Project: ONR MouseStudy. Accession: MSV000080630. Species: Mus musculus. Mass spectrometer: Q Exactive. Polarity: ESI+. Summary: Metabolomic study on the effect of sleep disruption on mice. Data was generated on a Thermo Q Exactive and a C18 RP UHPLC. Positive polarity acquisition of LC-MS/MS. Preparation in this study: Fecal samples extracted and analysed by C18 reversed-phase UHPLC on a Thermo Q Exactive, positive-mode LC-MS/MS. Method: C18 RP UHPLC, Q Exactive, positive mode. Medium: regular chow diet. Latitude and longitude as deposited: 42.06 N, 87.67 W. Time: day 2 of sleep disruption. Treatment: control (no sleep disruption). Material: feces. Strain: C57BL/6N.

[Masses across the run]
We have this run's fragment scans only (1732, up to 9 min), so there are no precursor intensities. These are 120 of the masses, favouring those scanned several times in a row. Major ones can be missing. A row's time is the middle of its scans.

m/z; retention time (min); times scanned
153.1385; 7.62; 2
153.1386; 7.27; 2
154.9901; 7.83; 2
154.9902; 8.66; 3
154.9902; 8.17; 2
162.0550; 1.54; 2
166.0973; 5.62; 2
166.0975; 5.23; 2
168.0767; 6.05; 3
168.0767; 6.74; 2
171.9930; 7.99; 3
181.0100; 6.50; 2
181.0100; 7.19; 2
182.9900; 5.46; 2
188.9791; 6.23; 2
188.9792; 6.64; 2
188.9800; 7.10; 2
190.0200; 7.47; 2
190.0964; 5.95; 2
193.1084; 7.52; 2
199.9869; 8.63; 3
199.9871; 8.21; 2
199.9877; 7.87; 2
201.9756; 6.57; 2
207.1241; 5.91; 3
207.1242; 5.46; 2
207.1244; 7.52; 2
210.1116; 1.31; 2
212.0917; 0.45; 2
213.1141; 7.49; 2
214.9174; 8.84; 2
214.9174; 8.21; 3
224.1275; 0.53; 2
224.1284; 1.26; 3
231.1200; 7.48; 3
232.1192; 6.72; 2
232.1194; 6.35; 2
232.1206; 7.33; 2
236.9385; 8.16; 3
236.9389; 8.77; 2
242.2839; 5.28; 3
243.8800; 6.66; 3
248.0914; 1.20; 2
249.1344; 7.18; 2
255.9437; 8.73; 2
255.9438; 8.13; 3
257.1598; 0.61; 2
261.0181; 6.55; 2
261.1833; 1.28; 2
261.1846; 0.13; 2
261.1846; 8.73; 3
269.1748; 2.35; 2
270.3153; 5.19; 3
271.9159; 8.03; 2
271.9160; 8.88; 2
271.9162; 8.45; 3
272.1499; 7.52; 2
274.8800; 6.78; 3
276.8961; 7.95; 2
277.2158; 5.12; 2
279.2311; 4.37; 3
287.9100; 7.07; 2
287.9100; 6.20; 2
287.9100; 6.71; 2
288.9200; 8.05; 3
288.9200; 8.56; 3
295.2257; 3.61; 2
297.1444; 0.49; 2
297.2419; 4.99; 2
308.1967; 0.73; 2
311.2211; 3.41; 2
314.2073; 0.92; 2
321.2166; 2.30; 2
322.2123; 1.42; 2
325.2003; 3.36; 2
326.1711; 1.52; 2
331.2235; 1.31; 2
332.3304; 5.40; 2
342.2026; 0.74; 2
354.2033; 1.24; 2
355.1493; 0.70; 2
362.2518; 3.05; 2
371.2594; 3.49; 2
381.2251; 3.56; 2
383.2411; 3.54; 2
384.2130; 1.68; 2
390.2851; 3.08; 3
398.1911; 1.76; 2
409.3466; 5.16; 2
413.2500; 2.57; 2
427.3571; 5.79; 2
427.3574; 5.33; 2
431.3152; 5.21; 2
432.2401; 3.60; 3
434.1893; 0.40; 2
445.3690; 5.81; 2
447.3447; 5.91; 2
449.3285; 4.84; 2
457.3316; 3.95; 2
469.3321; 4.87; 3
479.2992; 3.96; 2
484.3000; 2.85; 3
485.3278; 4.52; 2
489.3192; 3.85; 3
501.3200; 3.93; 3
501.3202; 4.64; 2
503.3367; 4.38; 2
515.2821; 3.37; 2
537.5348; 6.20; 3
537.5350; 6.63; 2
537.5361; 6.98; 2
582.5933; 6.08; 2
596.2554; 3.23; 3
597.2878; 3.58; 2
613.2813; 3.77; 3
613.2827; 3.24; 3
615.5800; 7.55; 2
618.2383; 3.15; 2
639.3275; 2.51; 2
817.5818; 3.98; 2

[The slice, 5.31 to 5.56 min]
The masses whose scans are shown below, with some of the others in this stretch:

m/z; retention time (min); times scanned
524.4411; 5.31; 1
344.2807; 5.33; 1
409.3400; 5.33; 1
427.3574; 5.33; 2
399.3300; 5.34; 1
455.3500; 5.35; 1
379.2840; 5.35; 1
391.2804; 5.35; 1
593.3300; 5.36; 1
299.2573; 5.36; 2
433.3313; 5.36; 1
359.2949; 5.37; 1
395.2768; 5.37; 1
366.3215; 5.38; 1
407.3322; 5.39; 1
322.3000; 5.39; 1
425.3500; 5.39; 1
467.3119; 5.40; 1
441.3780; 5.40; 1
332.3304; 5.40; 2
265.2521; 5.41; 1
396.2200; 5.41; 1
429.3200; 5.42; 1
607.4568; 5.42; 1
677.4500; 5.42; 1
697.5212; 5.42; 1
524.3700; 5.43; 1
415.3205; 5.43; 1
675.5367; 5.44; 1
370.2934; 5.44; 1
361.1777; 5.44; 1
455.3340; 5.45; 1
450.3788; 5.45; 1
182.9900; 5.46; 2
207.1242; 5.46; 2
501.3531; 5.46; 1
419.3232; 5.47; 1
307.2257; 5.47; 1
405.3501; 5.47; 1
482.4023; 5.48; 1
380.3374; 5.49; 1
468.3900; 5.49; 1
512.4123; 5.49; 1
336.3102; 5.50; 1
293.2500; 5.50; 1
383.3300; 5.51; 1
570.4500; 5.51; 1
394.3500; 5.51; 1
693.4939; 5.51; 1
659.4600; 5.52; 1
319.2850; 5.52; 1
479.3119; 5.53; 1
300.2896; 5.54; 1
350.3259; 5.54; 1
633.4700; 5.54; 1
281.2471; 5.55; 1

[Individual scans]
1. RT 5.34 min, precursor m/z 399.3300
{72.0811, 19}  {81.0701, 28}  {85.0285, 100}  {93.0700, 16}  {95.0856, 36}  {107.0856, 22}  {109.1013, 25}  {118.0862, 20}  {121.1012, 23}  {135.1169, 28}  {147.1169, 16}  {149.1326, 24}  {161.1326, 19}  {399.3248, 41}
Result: Small ions: 161.1326 C12H17+, 149.1326 C11H17+, 147.1169 C11H15+, 135.1169 C10H15+, 118.0862 C5H12NO2+, 109.1013 C8H13+, 107.0856 C8H11+, 95.0856 C7H11+, 93.0700 C7H9+, 85.0285 C4H5O2+, 81.0701 C6H9+, 72.0811 C4H10N+.

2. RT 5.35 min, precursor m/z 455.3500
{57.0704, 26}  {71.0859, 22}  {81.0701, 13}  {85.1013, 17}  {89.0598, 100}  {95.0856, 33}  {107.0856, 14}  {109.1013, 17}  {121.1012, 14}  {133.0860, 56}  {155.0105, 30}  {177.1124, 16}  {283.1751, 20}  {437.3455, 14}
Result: Ion formula C30H47O3+; adduct and structure open. (p = 0.98). Likely class: Prenol lipids.
Peaks:
57.0704 C4H9+
71.0859 C5H11+
81.0701 C6H9+
85.1013 C6H13+
95.0856 C7H11+
107.0856 C8H11+
109.1013 C8H13+

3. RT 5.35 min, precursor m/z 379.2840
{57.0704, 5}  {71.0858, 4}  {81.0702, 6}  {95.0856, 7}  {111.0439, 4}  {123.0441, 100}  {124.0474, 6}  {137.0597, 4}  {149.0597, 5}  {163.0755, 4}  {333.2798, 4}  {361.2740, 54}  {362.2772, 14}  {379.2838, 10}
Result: Ion formula C23H39O4+; adduct and structure open. (p = 1.00).
Peaks:
57.0704 C4H9+
81.0702 C6H9+
95.0856 C7H11+
111.0439 C6H7O2+
123.0441 C7H7O2+
149.0597 C9H9O2+
163.0755 C10H11O2+
361.2740 C23H37O3+ (H2O lost)
379.2838 precursor

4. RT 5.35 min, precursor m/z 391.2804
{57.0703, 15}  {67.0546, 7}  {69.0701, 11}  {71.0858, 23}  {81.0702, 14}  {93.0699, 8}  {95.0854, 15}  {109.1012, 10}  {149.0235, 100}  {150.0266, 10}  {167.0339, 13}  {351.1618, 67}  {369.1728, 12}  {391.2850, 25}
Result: Small ions: 109.1012 C8H13+, 95.0854 C7H11+, 93.0699 C7H9+, 81.0702 C6H9+, 71.0858 C5H11+, 69.0701 C5H9+, 67.0546 C5H7+, 57.0703 C4H9+.

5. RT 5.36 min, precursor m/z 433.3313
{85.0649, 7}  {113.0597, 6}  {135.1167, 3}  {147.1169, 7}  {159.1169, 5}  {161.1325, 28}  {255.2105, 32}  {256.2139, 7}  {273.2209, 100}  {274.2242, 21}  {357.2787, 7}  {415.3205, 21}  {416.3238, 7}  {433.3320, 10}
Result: [M+H]+ of C27H44O4; a weak lead is Barbourgenin, CC1C2C(CC3C4CCC5CC(O)CCC5(C)C4CCC32C)OC12CCC(CO)CO2 or something close to it. (p = 0.50).
Peaks:
85.0649 C5H9O+
113.0597 C6H9O2+
147.1169 C11H15+
159.1169 C12H15+
161.1325 C12H17+
255.2105 C19H27+ (C8H18O4 lost)
273.2209 C19H29O+ (C8H16O3 lost)
357.2787 C24H37O2+ (C3H8O2 lost)
415.3205 C27H43O3+ (H2O lost)
433.3320 precursor

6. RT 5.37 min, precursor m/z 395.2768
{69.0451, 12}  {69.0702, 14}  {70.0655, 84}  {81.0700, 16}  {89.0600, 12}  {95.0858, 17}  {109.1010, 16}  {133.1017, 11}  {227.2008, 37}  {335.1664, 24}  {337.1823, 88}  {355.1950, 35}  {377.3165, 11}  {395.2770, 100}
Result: Small ions: 133.1017 C10H13+, 109.1010 C8H13+, 95.0858 C7H11+, 89.0600 C4H9O2+, 81.0700 C6H9+, 70.0655 C4H8N+, 69.0702 C5H9+, 69.0451 C3H5N2+. Often a marker: 70.0655 (proline immonium); isomers are possible.

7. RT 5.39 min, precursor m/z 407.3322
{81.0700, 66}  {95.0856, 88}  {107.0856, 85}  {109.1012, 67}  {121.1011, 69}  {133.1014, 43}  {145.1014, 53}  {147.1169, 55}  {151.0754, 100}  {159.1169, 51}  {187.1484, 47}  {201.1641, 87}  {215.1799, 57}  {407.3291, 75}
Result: Ion formula C29H43O+; adduct and structure open. (p = 0.97).
Peaks:
81.0700 C6H9+
95.0856 C7H11+
107.0856 C8H11+
109.1012 C8H13+
133.1014 C10H13+
145.1014 C11H13+
147.1169 C11H15+
159.1169 C12H15+
187.1484 C14H19+
201.1641 C15H21+
215.1799 C16H23+ (C13H20O lost)
407.3291 precursor

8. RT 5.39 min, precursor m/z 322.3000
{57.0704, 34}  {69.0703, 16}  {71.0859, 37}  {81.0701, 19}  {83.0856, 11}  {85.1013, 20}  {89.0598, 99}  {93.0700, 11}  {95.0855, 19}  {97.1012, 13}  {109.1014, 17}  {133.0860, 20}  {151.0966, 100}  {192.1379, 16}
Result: Small ions: 109.1014 C8H13+, 97.1012 C7H13+, 95.0855 C7H11+, 93.0700 C7H9+, 89.0598 C4H9O2+, 85.1013 C6H13+, 83.0856 C6H11+, 81.0701 C6H9+, 71.0859 C5H11+, 69.0703 C5H9+, 57.0704 C4H9+. Often a marker: 89.0598 (polyethylene glycol unit); isomers are possible.

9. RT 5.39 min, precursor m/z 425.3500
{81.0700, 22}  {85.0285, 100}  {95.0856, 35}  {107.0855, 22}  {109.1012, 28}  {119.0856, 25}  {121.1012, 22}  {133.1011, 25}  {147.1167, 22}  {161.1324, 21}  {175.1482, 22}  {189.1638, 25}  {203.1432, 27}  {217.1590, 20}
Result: Small ions: 161.1324 C12H17+, 147.1167 C11H15+, 133.1011 C10H13+, 119.0856 C9H11+, 109.1012 C8H13+, 107.0855 C8H11+, 95.0856 C7H11+, 85.0285 C4H5O2+, 81.0700 C6H9+.

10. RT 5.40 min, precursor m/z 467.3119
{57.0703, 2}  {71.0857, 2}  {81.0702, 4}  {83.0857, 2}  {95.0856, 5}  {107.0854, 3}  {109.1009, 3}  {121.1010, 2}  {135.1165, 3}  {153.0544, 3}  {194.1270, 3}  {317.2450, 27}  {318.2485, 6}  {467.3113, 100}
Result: Small ions: 135.1165 C10H15+, 109.1009 C8H13+, 107.0854 C8H11+, 95.0856 C7H11+, 83.0857 C6H11+, 81.0702 C6H9+, 71.0857 C5H11+, 57.0703 C4H9+. Candidate ion formulas, none certain: C25H43N2O6+, score 0.25.

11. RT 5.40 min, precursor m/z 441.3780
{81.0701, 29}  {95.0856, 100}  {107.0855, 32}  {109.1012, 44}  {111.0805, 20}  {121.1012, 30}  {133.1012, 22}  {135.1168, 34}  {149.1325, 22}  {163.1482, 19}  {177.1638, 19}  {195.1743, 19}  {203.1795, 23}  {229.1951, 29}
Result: Small ions: 163.1482 C12H19+, 149.1325 C11H17+, 135.1168 C10H15+, 133.1012 C10H13+, 109.1012 C8H13+, 107.0855 C8H11+, 95.0856 C7H11+, 81.0701 C6H9+.

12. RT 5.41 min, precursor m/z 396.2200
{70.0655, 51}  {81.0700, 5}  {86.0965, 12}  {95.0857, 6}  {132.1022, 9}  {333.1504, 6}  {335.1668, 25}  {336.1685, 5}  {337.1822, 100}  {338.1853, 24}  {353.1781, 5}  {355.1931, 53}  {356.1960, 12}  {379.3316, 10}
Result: Candidate ion formulas, none certain: C21H34NO4S+, score 0.71. The first would be C21H33NO4S as [M+H]+. Assuming C21H34NO4S+: assigned product ions: 355.1931 C19H31O4S+, 353.1781 C19H29O4S+, 337.1822 C19H29O3S+, 335.1668 C19H27O3S+, 333.1504 C19H25O3S+, 132.1022 C6H14NO2+, 95.0857 C7H11+, 86.0965 C5H12N+, 81.0700 C6H9+, 70.0655 C4H8N+.

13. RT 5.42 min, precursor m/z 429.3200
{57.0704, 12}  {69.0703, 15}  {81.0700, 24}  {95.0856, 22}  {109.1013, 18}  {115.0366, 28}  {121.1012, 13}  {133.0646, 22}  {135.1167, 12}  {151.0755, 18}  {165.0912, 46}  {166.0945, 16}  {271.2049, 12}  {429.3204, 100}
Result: Small ions: 135.1167 C10H15+, 109.1013 C8H13+, 95.0856 C7H11+, 81.0700 C6H9+, 69.0703 C5H9+, 57.0704 C4H9+.

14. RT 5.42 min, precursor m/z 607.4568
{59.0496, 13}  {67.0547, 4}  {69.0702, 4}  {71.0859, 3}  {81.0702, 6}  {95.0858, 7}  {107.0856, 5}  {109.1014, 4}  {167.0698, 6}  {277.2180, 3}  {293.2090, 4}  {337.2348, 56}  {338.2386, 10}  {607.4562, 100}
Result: Tentative composition C34H64NaO7+.
Peaks:
59.0496 C3H7O+
67.0547 C5H7+
69.0702 C5H9+
71.0859 C5H11+
81.0702 C6H9+
95.0858 C7H11+
107.0856 C8H11+
109.1014 C8H13+
167.0698 C9H11O3+
277.2180 C18H29O2+
293.2090 C16H30NaO3+
337.2348 C18H34NaO4+
607.4562 precursor

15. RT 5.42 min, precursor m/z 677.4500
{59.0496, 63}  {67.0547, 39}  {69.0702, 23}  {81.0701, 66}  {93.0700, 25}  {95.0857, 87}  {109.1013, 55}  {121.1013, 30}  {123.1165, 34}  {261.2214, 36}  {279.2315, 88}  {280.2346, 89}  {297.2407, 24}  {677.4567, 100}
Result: Small ions: 123.1165 C9H15+, 109.1013 C8H13+, 95.0857 C7H11+, 93.0700 C7H9+, 81.0701 C6H9+, 69.0702 C5H9+, 67.0547 C5H7+, 59.0496 C3H7O+.

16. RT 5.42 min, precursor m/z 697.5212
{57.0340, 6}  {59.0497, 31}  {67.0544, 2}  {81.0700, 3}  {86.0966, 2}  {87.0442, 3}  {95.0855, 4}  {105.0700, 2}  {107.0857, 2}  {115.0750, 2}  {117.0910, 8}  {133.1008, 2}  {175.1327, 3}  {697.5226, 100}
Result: Small ions: 133.1008 C10H13+, 107.0857 C8H11+, 105.0700 C8H9+, 95.0855 C7H11+, 87.0442 C4H7O2+, 86.0966 C5H12N+, 81.0700 C6H9+, 59.0497 C3H7O+, 57.0340 C3H5O+. Candidate ion formulas, none certain: C40H73O9+, score 0.17.

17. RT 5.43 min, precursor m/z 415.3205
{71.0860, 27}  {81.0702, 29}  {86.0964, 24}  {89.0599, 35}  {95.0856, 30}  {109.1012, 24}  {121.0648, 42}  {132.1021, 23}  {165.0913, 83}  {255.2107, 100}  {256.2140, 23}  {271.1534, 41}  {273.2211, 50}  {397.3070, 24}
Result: Appears at about the same time as scan 5, and together they fit one molecule, C27H44O4, as [M+H]+ there and [M+H-H2O]+ here. Without that clue: Small ions: 109.1012 C8H13+, 95.0856 C7H11+, 89.0599 C4H9O2+, 86.0964 C5H12N+, 81.0702 C6H9+, 71.0860 C5H11+. Often a marker: 89.0599 (polyethylene glycol unit), 86.0964 (leucine or isoleucine immonium); isomers are possible.

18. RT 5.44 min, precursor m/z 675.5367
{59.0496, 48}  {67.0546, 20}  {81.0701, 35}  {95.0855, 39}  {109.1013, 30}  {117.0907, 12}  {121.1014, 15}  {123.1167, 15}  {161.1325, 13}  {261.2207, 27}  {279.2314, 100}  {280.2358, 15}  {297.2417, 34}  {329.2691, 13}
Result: Small ions: 161.1325 C12H17+, 123.1167 C9H15+, 109.1013 C8H13+, 95.0855 C7H11+, 81.0701 C6H9+, 67.0546 C5H7+, 59.0496 C3H7O+. Candidate ion formulas, none certain: C38H75O9+, score 0.30; C45H71O4+, score 0.14.

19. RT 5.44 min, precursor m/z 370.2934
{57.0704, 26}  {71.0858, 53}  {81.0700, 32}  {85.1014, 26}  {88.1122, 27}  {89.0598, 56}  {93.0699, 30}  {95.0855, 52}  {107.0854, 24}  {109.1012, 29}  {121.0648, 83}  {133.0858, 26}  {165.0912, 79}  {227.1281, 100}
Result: Ion formula C21H40NO4+; adduct and structure open. A better scan would help confirm this. (p = 0.96).
Peaks:
57.0704 C4H9+
71.0858 C5H11+
81.0700 C6H9+
85.1014 C6H13+
93.0699 C7H9+
95.0855 C7H11+
107.0854 C8H11+
109.1012 C8H13+
121.0648 C8H9O+
165.0912 C10H13O2+
227.1281 C12H19O4+ (C9H21N lost)

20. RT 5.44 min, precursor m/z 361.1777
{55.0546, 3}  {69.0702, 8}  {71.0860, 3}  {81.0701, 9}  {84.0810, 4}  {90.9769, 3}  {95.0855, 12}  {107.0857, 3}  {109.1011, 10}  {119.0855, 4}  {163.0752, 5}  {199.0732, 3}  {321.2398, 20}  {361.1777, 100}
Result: Small ions: 119.0855 C9H11+, 109.1011 C8H13+, 107.0857 C8H11+, 95.0855 C7H11+, 84.0810 C5H10N+, 81.0701 C6H9+, 71.0860 C5H11+, 69.0702 C5H9+, 55.0546 C4H7+. Often a marker: 84.0810 (lysine or pipecolate immonium); isomers are possible.

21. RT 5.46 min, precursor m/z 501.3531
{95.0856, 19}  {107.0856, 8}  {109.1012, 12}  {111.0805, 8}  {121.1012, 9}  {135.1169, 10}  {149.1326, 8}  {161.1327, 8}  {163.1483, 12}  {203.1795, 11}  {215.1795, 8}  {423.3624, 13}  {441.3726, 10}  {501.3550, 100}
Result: Tentative composition C29H50NaO5+. (p = 0.50).
Peaks:
95.0856 C7H11+
107.0856 C8H11+
109.1012 C8H13+
111.0805 C7H11O+
135.1169 C10H15+
149.1326 C11H17+
161.1327 C12H17+
163.1483 C12H19+
203.1795 C15H23+
215.1795 C16H23+
423.3624 C28H48NaO+ (CH2O4 lost)
501.3550 precursor

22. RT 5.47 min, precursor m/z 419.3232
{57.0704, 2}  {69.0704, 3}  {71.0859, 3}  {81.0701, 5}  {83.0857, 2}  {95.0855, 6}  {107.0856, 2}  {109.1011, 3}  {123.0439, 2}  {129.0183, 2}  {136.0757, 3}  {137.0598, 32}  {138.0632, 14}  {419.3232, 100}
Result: Small ions: 109.1011 C8H13+, 107.0856 C8H11+, 95.0855 C7H11+, 83.0857 C6H11+, 81.0701 C6H9+, 71.0859 C5H11+, 69.0704 C5H9+, 57.0704 C4H9+.

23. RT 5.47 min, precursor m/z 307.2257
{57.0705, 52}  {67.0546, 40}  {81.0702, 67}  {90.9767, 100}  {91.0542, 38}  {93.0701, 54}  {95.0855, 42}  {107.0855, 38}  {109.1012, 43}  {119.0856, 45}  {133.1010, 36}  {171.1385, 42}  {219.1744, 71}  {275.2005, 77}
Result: Ion formula C19H31O3+; adduct and structure open. (p = 1.00).
Peaks:
57.0705 C4H9+
67.0546 C5H7+
81.0702 C6H9+
91.0542 C7H7+
93.0701 C7H9+
95.0855 C7H11+
107.0855 C8H11+
109.1012 C8H13+ (C11H18O3 lost)
119.0856 C9H11+ (C10H20O3 lost)
133.1010 C10H13+ (C9H18O3 lost)
171.1385 C10H19O2+ (C9H12O lost)
219.1744 C15H23O+ (C4H8O2 lost)
275.2005 C18H27O2+ (CH4O lost)

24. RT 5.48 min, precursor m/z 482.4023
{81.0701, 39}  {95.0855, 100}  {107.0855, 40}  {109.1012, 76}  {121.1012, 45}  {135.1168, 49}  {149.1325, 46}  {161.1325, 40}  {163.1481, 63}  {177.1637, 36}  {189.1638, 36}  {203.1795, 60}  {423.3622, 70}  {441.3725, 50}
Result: Ion formula C25H56NO7+; adduct and structure open. (p = 0.95). Likely class: Organooxygen compounds. A better scan would help confirm this.
Peaks:
81.0701 C6H9+
95.0855 C7H11+
107.0855 C8H11+
109.1012 C8H13+
135.1168 C10H15+
149.1325 C11H17+
161.1325 C12H17+
163.1481 C12H19+
177.1637 C13H21+
189.1638 C14H21+
203.1795 C15H23+

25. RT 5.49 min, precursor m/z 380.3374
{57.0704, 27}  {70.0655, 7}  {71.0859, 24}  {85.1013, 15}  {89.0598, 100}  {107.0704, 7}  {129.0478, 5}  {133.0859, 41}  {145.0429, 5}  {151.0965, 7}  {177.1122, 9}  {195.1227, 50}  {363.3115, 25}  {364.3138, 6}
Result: [M+NH4]+ of C20H42O5; probably 3,6,9,12-Tetraoxatetracosan-1-ol, CCCCCCCCCCCCOCCOCCOCCOCCO or a near isomer. (p = 0.78). Likely class: Organooxygen compounds.
Peaks:
57.0704 C4H9+
71.0859 C5H11+
85.1013 C6H13+
107.0704 C4H11O3+
151.0965 C6H15O4+
195.1227 C8H19O5+ (C12H27N lost)
363.3115 C20H43O5+ (NH3 lost)

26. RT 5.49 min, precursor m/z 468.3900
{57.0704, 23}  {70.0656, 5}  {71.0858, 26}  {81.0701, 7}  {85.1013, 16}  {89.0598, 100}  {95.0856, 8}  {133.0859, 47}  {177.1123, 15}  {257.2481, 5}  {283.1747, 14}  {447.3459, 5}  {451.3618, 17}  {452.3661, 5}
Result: [M+NH4]+ of C24H50O7; a weak lead is Hexaethylene glycol monododecyl ether, CCCCCCCCCCCCOCCOCCOCCOCCOCCOCCO or something close to it. (p = 0.55). Likely class: Organooxygen compounds.
Peaks:
57.0704 C4H9+
71.0858 C5H11+
81.0701 C6H9+
85.1013 C6H13+
95.0856 C7H11+
257.2481 C16H33O2+
283.1747 C12H27O7+ (C12H27N lost)
451.3618 C24H51O7+ (NH3 lost)

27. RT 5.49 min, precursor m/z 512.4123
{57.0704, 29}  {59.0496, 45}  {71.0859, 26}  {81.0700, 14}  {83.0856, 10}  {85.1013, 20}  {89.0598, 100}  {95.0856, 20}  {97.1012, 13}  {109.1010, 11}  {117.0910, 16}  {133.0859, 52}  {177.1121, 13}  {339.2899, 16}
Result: [M+NH4]+ of C26H54O8; a weak lead is Dodecylheptaglycol, CCCCCCCCCCCCOCCOCCOCCOCCOCCOCCOCCO or something close to it. (p = 0.55).
Peaks:
57.0704 C4H9+
59.0496 C3H7O+
71.0859 C5H11+
81.0700 C6H9+
83.0856 C6H11+
85.1013 C6H13+
89.0598 C4H9O2+
95.0856 C7H11+
97.1012 C7H13+
109.1010 C8H13+
117.0910 C6H13O2+
133.0859 C6H13O3+
177.1121 C8H17O4+

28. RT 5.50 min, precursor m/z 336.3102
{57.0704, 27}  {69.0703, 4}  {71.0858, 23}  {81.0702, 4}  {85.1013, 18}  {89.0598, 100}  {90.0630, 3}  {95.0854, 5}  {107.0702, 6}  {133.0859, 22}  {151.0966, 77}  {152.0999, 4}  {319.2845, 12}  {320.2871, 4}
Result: [M+NH4]+ of C18H38O4; probably Triethylene Glycol Monododecyl Ether, CCCCCCCCCCCCOCCOCCOCCO or a near isomer. (p = 0.79). Likely class: Organooxygen compounds.
Peaks:
57.0704 C4H9+
71.0858 C5H11+
81.0702 C6H9+
85.1013 C6H13+
95.0854 C7H11+
107.0702 C4H11O3+
151.0966 C6H15O4+ (C12H27N lost)
319.2845 C18H39O4+ (NH3 lost)

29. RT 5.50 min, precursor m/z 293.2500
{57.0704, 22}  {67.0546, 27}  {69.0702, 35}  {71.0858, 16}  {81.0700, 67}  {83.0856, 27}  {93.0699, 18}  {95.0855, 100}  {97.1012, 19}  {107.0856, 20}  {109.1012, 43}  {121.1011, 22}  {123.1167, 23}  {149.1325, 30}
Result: Small ions: 93.0699 C7H9+, 83.0856 C6H11+, 81.0700 C6H9+, 71.0858 C5H11+, 69.0702 C5H9+, 67.0546 C5H7+, 57.0704 C4H9+.

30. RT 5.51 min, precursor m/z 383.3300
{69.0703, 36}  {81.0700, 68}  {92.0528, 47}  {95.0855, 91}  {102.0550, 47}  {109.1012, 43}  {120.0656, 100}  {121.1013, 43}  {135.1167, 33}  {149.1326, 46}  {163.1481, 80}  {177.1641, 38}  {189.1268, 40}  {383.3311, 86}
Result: Ion formula C27H43O+; adduct and structure open. (p = 0.99).
Peaks:
69.0703 C5H9+
81.0700 C6H9+
95.0855 C7H11+
109.1012 C8H13+
135.1167 C10H15+
149.1326 C11H17+
163.1481 C12H19+
177.1641 C13H21+
189.1268 C13H17O+ (C14H26 lost)
383.3311 precursor

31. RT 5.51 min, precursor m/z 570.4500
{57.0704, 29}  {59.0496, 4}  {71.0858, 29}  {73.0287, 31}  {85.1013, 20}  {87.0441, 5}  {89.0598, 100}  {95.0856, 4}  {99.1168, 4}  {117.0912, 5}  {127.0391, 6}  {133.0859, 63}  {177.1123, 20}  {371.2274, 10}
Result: Small ions: 89.0598 C4H9O2+, 87.0441 C4H7O2+, 85.1013 C6H13+, 73.0287 C3H5O2+, 71.0858 C5H11+, 57.0704 C4H9+. Often a marker: 89.0598 (polyethylene glycol unit); isomers are possible.

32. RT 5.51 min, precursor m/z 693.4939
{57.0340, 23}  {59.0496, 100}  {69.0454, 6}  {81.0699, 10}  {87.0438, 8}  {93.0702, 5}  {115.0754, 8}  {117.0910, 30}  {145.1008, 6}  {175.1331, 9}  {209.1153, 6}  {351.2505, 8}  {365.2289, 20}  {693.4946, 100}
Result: Small ions: 145.1008 C11H13+, 93.0702 C7H9+, 87.0438 C4H7O2+, 81.0699 C6H9+, 69.0454 C3H5N2+, 59.0496 C3H7O+, 57.0340 C3H5O+.

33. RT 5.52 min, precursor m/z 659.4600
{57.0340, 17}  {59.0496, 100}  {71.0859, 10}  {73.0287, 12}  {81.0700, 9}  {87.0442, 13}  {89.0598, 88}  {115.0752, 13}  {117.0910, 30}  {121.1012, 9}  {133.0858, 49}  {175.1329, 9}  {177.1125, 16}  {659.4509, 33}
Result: Tentative composition C36H64N2NaO7+. This spectrum alone may not be enough to confirm it. (p = 0.62).
Peaks:
57.0340 C3H5O+
59.0496 C3H7O+
71.0859 C5H11+
73.0287 C3H5O2+
81.0700 C6H9+
87.0442 C4H7O2+
115.0752 C6H11O2+
117.0910 C6H13O2+
175.1329 C9H19O3+

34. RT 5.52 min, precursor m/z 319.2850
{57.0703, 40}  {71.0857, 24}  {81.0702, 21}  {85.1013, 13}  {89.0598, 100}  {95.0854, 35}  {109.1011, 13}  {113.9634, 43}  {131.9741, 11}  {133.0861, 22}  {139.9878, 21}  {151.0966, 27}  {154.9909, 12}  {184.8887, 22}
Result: Comes out with scan 28, and together they fit one molecule, C18H38O4, as [M+NH4]+ there and [M+H]+ here. [M+H]+ of C18H38O4; a weak lead is Triethylene Glycol Monododecyl Ether, CCCCCCCCCCCCOCCOCCOCCO or something close to it. (p = 0.68). Likely class: Organooxygen compounds.
Peaks:
57.0703 C4H9+
71.0857 C5H11+
81.0702 C6H9+
85.1013 C6H13+
95.0854 C7H11+
109.1011 C8H13+
151.0966 C6H15O4+ (C12H24 lost)
Possible structures for C18H38O4 [M+H]+ (probability):
Triethylene Glycol Monododecyl Ether, CCCCCCCCCCCCOCCOCCOCCO: 27%
none of these: 73%

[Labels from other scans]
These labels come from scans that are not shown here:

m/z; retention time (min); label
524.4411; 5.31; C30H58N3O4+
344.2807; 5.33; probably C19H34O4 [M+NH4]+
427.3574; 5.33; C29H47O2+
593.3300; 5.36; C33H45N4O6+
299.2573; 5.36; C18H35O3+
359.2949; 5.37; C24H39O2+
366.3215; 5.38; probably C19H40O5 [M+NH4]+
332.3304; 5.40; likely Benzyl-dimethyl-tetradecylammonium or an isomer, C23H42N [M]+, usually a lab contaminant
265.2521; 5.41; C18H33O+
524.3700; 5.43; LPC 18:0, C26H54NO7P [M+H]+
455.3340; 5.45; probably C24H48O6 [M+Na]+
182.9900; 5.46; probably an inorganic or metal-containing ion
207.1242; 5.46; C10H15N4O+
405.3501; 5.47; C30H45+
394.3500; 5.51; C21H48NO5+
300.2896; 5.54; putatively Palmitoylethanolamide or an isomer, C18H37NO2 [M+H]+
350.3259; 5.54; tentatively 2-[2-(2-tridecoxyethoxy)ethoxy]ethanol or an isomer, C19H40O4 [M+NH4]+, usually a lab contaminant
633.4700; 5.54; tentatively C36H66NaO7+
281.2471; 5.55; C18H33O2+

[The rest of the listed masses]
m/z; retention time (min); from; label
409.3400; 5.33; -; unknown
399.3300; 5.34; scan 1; unknown
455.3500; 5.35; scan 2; C30H47O3+
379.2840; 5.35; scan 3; C23H39O4+
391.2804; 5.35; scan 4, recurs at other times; unknown (perhaps background, or a peak's tail)
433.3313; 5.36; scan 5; tentatively Barbourgenin or an isomer, C27H44O4 [M+H]+
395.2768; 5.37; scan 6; unknown
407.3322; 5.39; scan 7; C29H43O+
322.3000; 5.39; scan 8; unknown
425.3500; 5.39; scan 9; unknown
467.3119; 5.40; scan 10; unknown
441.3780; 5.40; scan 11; unknown
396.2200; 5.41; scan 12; unknown
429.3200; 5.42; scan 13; unknown
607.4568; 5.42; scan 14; tentatively C34H64NaO7+
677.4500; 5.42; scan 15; unknown
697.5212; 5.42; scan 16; unknown
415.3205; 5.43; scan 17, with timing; probably [M+H-H2O]+ of the molecule that gives 433.3313 (tentatively Barbourgenin or an isomer)
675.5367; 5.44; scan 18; unknown
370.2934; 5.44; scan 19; probably C21H40NO4+
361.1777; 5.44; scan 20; unknown
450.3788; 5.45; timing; probably [M+NH4]+ of the molecule that gives 455.3340 (C24H48O6)
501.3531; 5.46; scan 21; tentatively C29H50NaO5+
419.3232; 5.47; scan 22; unknown
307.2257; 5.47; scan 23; C19H31O3+
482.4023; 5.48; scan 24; probably C25H56NO7+
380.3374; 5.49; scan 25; likely 3,6,9,12-Tetraoxatetracosan-1-ol or an isomer, C20H42O5 [M+NH4]+, usually a lab contaminant
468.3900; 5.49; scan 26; tentatively Hexaethylene glycol monododecyl ether or an isomer, C24H50O7 [M+NH4]+, usually a lab contaminant
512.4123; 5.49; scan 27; tentatively Dodecylheptaglycol or an isomer, C26H54O8 [M+NH4]+, usually a lab contaminant
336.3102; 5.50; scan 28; likely Triethylene Glycol Monododecyl Ether or an isomer, C18H38O4 [M+NH4]+, usually a lab contaminant
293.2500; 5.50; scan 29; unknown
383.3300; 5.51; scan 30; C27H43O+
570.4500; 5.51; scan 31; unknown
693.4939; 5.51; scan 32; unknown
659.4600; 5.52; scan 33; tentatively C36H64N2NaO7+
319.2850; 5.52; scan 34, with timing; probably [M+H]+ of the molecule that gives 336.3102 (likely Triethylene Glycol Monododecyl Ether or an isomer), usually a lab contaminant
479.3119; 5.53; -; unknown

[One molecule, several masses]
- At 5.36 min, 2 masses probably come from one molecule, tentatively Barbourgenin or an isomer (C27H44O4): 433.3313 [M+H]+ and 415.3205 [M+H-H2O]+.
- At 5.45 min, 2 masses probably come from one molecule, C24H48O6: 455.3340 [M+Na]+ and 450.3788 [M+NH4]+.
- At 5.50 min, 2 masses probably come from one molecule, likely Triethylene Glycol Monododecyl Ether or an isomer (C18H38O4), usually a lab contaminant: 336.3102 [M+NH4]+ and 319.2850 [M+H]+.